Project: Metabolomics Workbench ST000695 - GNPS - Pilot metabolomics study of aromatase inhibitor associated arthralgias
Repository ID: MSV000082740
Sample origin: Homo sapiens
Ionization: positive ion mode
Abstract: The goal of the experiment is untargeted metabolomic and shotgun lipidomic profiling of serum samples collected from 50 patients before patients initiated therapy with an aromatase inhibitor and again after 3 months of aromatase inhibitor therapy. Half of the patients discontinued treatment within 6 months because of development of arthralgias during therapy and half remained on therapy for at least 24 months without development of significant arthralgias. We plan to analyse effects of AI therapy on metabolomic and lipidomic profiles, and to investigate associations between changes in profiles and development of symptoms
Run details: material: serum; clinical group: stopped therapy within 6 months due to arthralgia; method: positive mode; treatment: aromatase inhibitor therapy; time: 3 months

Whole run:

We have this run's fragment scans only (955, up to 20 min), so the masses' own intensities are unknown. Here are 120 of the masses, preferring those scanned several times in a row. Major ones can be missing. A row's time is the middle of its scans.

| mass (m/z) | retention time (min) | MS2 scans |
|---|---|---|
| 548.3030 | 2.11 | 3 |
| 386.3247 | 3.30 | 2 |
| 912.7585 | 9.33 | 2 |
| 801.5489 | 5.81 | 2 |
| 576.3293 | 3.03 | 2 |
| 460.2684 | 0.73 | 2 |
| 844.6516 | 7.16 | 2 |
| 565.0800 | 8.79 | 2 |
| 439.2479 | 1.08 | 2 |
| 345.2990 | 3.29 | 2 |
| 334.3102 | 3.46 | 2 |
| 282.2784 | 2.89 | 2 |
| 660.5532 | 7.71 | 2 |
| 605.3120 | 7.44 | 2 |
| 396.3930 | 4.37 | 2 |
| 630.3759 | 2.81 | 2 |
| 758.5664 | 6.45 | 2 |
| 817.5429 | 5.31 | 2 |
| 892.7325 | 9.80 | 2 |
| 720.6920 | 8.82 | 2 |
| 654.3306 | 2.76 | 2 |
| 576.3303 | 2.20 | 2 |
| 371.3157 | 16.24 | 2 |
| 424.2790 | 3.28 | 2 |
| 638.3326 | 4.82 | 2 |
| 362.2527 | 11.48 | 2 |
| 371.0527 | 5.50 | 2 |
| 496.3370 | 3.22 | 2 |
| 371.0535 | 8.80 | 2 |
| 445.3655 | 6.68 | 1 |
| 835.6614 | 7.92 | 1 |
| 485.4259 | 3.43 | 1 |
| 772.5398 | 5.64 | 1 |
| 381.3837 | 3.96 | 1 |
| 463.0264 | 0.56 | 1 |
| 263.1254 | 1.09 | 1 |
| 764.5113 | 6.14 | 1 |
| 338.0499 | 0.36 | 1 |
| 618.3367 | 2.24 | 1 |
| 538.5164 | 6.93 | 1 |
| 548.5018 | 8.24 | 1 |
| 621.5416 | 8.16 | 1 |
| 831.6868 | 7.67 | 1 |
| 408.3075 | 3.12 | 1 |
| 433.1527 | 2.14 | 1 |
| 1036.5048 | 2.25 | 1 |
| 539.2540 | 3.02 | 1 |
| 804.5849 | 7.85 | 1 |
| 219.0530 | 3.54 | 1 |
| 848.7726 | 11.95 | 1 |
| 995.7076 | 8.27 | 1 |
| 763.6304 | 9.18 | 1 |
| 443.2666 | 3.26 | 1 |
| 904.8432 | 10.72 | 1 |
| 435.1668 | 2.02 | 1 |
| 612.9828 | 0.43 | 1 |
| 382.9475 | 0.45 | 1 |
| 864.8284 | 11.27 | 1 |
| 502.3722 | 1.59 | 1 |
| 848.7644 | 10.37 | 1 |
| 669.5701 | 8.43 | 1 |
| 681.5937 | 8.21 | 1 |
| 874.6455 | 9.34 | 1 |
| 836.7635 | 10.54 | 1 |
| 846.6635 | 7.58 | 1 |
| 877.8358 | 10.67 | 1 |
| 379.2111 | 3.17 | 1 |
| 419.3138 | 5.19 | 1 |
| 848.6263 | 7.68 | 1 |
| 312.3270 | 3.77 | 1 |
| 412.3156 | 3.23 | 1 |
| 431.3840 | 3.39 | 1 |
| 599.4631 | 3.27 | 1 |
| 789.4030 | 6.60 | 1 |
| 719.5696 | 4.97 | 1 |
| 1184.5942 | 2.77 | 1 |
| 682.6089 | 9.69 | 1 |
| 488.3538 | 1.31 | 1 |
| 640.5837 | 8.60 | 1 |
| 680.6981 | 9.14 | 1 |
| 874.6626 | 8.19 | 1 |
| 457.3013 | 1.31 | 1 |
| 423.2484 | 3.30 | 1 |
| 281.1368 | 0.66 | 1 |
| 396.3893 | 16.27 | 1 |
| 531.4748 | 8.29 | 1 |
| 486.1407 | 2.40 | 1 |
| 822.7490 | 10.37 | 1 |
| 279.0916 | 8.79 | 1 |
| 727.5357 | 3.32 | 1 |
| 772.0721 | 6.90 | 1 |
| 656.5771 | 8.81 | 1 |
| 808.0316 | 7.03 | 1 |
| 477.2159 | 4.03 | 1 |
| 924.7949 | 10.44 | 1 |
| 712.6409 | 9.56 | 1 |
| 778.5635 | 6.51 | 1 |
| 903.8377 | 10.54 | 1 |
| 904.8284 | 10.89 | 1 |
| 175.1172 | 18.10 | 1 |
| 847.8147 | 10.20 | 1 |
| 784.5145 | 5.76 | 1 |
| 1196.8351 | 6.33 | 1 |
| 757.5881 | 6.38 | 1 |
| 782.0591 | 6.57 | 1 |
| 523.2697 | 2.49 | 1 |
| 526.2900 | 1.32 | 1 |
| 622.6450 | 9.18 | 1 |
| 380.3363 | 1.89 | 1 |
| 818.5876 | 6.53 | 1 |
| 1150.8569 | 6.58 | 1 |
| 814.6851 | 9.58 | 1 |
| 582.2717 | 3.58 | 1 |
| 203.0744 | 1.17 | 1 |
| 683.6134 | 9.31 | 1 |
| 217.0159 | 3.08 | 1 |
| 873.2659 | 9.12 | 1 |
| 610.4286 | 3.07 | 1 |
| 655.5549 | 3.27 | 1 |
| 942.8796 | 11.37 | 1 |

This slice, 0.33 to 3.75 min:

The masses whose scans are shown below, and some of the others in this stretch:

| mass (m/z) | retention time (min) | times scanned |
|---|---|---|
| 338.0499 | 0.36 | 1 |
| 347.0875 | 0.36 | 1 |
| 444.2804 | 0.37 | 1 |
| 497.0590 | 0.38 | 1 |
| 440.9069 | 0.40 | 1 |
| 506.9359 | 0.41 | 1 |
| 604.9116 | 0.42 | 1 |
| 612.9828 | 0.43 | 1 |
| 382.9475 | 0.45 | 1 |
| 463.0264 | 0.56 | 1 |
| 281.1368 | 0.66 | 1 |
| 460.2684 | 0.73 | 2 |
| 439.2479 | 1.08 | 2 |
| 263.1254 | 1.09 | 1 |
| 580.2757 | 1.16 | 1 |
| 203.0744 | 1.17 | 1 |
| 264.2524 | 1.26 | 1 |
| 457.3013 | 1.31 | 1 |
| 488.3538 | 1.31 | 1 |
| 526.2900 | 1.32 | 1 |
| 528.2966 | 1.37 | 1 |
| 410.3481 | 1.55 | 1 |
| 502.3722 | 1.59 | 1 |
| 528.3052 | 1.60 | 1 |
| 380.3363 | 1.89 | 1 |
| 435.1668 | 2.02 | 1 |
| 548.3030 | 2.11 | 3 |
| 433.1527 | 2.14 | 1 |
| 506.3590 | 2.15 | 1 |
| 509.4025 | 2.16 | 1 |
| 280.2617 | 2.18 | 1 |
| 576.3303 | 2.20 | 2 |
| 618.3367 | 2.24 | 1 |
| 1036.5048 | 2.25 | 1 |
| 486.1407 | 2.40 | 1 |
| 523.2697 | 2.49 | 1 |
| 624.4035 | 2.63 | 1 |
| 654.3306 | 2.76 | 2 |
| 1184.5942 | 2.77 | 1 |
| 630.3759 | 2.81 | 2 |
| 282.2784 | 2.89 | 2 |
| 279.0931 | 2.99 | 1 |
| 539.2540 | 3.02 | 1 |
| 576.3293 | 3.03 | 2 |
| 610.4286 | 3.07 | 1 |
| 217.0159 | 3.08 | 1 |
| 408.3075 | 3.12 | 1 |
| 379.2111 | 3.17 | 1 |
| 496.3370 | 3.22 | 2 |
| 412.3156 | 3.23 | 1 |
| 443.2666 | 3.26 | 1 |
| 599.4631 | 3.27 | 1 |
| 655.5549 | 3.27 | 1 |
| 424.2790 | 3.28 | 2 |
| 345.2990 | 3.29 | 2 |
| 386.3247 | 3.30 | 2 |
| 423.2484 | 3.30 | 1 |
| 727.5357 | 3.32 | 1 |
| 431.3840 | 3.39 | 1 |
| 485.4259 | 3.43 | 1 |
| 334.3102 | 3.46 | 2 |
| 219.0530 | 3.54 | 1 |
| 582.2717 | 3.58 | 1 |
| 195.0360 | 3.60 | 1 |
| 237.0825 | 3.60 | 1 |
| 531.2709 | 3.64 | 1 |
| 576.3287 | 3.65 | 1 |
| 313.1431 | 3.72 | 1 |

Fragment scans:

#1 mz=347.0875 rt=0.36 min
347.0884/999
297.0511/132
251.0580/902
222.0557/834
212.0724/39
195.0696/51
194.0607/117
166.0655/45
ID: Tentatively COC(=O)c1c(C)nc(CO)c(C(=O)O)c1-c1ccccc1[N+](=O)[O-] or a related isomer (C16H14N2O7, [M+H]+). Likely class: Benzene and substituted derivatives.
Peak assignments:
- 166.0655 C12H8N+ (loss of C4H7NO7)
- 194.0607 C13H8NO+ (loss of C3H7NO6)
- 222.0557 C14H8NO2+ (loss of C2H7NO5)
- 251.0580 C15H9NO3+•
- 297.0511 C15H9N2O5+
- 347.0884 precursor
Possible structures for C16H14N2O7 [M+H]+ (probability):
- COC(=O)c1c(C)nc(CO)c(C(=O)O)c1-c1ccccc1[N+](=O)[O-] 0.35
- COC(=O)c1c(C)nc(CO)c(C(=O)O)c1-c1cccc([N+](=O)[O-])c1 (in silico) 0.04
- other 0.61

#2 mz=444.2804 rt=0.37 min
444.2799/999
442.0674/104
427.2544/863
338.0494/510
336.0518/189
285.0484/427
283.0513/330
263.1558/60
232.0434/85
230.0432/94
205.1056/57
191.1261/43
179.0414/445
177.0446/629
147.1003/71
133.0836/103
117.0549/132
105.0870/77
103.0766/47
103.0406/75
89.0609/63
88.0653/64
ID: Losses from the precursor: NH3 to 427.2544. Low-mass fragments fit 117.0549 C5H9O3+.

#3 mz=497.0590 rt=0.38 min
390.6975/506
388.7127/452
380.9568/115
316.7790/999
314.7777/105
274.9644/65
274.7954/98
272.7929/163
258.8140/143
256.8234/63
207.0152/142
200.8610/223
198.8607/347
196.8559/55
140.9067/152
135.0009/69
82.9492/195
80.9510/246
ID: Reads as inorganic or metal-containing ion. A better scan would help confirm this.

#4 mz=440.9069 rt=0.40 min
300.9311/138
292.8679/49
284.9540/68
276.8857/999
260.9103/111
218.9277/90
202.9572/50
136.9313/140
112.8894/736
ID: Reads as inorganic or metal-containing ion.

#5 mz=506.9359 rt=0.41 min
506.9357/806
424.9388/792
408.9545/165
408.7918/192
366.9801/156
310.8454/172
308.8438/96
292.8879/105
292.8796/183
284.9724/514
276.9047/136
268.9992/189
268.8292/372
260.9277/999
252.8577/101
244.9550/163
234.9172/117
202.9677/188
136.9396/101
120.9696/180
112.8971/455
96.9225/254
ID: Reads as inorganic or metal-containing ion.

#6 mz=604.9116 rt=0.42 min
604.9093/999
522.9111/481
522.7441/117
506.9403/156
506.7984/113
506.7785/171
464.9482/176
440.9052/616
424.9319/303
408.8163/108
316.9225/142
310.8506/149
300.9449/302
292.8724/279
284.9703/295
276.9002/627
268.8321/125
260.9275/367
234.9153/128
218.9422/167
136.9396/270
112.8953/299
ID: Reads as inorganic or metal-containing ion.

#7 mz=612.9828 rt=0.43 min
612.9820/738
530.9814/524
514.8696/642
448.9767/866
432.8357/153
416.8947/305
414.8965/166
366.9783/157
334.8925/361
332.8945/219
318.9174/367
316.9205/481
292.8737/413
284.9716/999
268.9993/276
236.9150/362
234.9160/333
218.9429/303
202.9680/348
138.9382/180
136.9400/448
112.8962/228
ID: Reads as inorganic or metal-containing ion.

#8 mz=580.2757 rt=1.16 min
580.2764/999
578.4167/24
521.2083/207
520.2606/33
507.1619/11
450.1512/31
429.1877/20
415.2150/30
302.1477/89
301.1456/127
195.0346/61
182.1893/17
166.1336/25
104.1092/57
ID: Losses from the precursor: C3H9N to 521.2083, C2H4O2 to 520.2606.

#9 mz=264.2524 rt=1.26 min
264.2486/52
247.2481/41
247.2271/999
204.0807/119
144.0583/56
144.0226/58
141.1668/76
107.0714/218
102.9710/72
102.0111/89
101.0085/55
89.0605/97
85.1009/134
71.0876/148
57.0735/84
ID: Tentative composition C14H34NO3+. Another ion of the same compound would help confirm this.
Peak assignments:
- 85.1009 C6H13+
- 107.0714 C4H11O3+ (loss of C10H23N)
- 247.2271 C14H31O3+ (loss of NH3)

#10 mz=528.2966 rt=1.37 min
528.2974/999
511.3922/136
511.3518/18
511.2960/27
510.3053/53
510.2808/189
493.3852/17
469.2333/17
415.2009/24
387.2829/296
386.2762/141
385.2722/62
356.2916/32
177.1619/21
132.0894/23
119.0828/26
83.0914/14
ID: Tentative composition C27H45NO7P+. What was isolated is the M+2 isotope of that ion.

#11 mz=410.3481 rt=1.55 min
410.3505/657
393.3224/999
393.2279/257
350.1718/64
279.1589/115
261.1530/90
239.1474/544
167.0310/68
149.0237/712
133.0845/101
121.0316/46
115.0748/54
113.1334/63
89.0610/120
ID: Losses from the precursor: NH3 to 393.3224. Low-mass fragments fit 113.1334 C8H17+.

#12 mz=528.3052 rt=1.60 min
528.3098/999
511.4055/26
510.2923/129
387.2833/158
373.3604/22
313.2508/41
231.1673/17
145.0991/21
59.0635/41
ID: Tentative composition C27H47NO7P+. A better scan would help confirm this.

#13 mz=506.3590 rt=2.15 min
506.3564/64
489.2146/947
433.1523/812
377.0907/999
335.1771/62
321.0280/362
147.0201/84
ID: Tentative composition C26H53NO6P+. Much of the strong signal is not assigned to this ion.

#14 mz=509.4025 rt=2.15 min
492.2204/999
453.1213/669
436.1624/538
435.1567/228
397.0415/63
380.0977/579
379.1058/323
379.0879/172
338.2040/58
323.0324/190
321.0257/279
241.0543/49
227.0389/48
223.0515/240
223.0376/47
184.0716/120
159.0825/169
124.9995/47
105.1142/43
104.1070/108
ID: Tentative composition C27H57O8+. Another ion of the same compound would help confirm this.

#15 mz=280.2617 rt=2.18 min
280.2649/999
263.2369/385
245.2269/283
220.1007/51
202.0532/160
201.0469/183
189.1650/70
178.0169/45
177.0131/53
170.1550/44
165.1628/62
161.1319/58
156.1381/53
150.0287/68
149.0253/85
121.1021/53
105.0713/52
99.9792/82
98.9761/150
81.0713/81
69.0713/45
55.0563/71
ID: Tentatively the lipid FA 18:2 amide (C18H33NO, [M+H]+).

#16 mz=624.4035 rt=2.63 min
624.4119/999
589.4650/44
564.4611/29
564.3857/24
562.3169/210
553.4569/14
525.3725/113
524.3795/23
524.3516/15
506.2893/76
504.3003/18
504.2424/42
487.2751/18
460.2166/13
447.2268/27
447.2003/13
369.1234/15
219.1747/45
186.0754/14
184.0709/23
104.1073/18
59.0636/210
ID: Losses from the precursor: C2H4O2 to 564.3857. Low-mass fragments fit 104.1073 C5H14NO+.

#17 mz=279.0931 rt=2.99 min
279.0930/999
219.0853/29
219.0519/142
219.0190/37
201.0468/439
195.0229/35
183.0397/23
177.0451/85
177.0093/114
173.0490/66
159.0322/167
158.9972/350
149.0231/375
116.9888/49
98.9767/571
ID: Composition C18H16OP+; not identified further. Much of the strong signal is not assigned to this ion.

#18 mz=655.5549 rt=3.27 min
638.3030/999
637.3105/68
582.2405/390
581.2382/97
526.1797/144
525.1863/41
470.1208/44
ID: Tentative composition C38H75N2O6+. Another ion of the same compound would help confirm this. Much of the strong signal is not assigned to this ion.

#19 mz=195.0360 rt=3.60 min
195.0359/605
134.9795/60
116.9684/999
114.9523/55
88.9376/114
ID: Reads as inorganic or metal-containing ion.

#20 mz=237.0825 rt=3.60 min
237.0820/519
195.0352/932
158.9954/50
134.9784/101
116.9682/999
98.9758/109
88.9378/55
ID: Reads as inorganic or metal-containing ion.

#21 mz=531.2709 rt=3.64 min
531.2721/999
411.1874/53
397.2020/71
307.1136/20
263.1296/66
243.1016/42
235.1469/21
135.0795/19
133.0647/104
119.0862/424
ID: Tentative composition C33H39O6+. Another ion of the same compound would help confirm this.
Peak assignments:
- 119.0862 C9H11+
- 133.0647 C9H9O+
- 135.0795 C9H11O+
- 235.1469 C18H19+
- 243.1016 C15H15O3+
- 263.1296 C15H19O4+
- 397.2020 C24H29O5+ (loss of C9H10O)
- 531.2721 precursor

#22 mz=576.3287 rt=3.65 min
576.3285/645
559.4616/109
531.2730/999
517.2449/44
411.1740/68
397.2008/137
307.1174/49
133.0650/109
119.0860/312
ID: Losses from the precursor: C2H7N to 531.2730. Low-mass fragments fit 119.0860 C9H11+. Candidate ion formulas, none certain: C35H46NO6+, score 0.45.

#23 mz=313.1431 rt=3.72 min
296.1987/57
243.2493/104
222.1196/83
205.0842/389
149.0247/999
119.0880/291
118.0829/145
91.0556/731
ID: Tentative composition C19H21O4+. A better scan would help confirm this.

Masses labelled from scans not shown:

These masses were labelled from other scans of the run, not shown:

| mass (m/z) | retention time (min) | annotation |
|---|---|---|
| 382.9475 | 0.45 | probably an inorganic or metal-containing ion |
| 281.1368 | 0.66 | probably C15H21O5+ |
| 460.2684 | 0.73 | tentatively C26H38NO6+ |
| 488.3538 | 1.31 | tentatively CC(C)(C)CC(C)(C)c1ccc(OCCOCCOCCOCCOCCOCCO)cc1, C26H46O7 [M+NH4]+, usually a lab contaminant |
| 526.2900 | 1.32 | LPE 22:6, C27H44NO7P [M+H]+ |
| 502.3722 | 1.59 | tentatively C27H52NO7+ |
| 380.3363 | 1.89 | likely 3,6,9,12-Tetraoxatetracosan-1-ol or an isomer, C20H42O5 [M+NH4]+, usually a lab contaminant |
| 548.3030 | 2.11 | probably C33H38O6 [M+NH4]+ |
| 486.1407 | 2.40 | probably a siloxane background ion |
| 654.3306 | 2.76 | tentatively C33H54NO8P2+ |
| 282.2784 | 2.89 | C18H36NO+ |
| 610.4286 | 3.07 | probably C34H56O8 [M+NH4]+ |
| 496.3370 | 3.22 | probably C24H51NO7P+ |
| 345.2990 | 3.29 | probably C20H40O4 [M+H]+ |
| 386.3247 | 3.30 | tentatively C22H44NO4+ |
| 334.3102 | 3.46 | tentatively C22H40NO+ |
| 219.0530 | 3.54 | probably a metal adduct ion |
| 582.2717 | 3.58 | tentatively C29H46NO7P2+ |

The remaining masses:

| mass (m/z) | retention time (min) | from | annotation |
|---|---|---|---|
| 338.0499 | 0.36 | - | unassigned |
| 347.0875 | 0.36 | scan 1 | tentatively COC(=O)c1c(C)nc(CO)c(C(=O)O)c1-c1ccccc1[N+](=O)[O-] or an isomer, C16H14N2O7 [M+H]+ |
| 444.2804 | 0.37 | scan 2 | unassigned |
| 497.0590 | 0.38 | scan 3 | probably an inorganic or metal-containing ion |
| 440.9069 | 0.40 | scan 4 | probably an inorganic or metal-containing ion |
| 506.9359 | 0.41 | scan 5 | probably an inorganic or metal-containing ion |
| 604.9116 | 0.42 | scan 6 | probably an inorganic or metal-containing ion |
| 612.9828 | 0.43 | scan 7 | probably an inorganic or metal-containing ion |
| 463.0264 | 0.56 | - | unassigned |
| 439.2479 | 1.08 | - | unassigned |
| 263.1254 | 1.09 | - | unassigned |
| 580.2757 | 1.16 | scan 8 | unassigned |
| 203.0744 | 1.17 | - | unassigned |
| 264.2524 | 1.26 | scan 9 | tentatively C14H34NO3+ |
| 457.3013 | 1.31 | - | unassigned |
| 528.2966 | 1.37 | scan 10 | perhaps an isotope peak of C27H45NO7P+ |
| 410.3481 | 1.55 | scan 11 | unassigned |
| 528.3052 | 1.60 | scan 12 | tentatively C27H47NO7P+ |
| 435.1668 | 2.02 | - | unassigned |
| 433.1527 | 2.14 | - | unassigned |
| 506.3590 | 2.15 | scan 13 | tentatively C26H53NO6P+ (the spectrum may be mixed) |
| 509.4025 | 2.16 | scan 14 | tentatively C27H57O8+ |
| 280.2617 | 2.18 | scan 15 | tentatively FA 18:2 amide, C18H33NO [M+H]+ |
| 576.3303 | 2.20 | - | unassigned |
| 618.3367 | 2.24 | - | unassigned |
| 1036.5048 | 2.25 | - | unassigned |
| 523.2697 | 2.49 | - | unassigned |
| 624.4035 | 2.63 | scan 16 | unassigned |
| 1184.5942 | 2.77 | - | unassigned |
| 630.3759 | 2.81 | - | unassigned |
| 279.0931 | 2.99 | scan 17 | probably C18H16OP+ (the spectrum may be mixed) |
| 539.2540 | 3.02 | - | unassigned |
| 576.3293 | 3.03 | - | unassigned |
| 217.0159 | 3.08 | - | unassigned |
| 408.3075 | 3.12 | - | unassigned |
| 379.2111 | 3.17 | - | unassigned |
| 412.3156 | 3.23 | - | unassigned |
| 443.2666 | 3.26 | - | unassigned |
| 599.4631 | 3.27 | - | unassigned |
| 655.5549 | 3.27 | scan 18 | tentatively C38H75N2O6+ (the spectrum may be mixed) |
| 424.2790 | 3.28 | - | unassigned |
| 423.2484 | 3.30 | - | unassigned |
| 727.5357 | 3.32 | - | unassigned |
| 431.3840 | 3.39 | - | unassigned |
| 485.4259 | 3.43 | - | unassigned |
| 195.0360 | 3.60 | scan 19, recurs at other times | probably an inorganic or metal-containing ion (perhaps background, or a peak's tail) |
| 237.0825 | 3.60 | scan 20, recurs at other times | probably an inorganic or metal-containing ion (perhaps background, or a peak's tail) |
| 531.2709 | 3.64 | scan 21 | tentatively C33H39O6+ |
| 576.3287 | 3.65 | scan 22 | unassigned |
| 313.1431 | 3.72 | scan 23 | tentatively C19H21O4+ |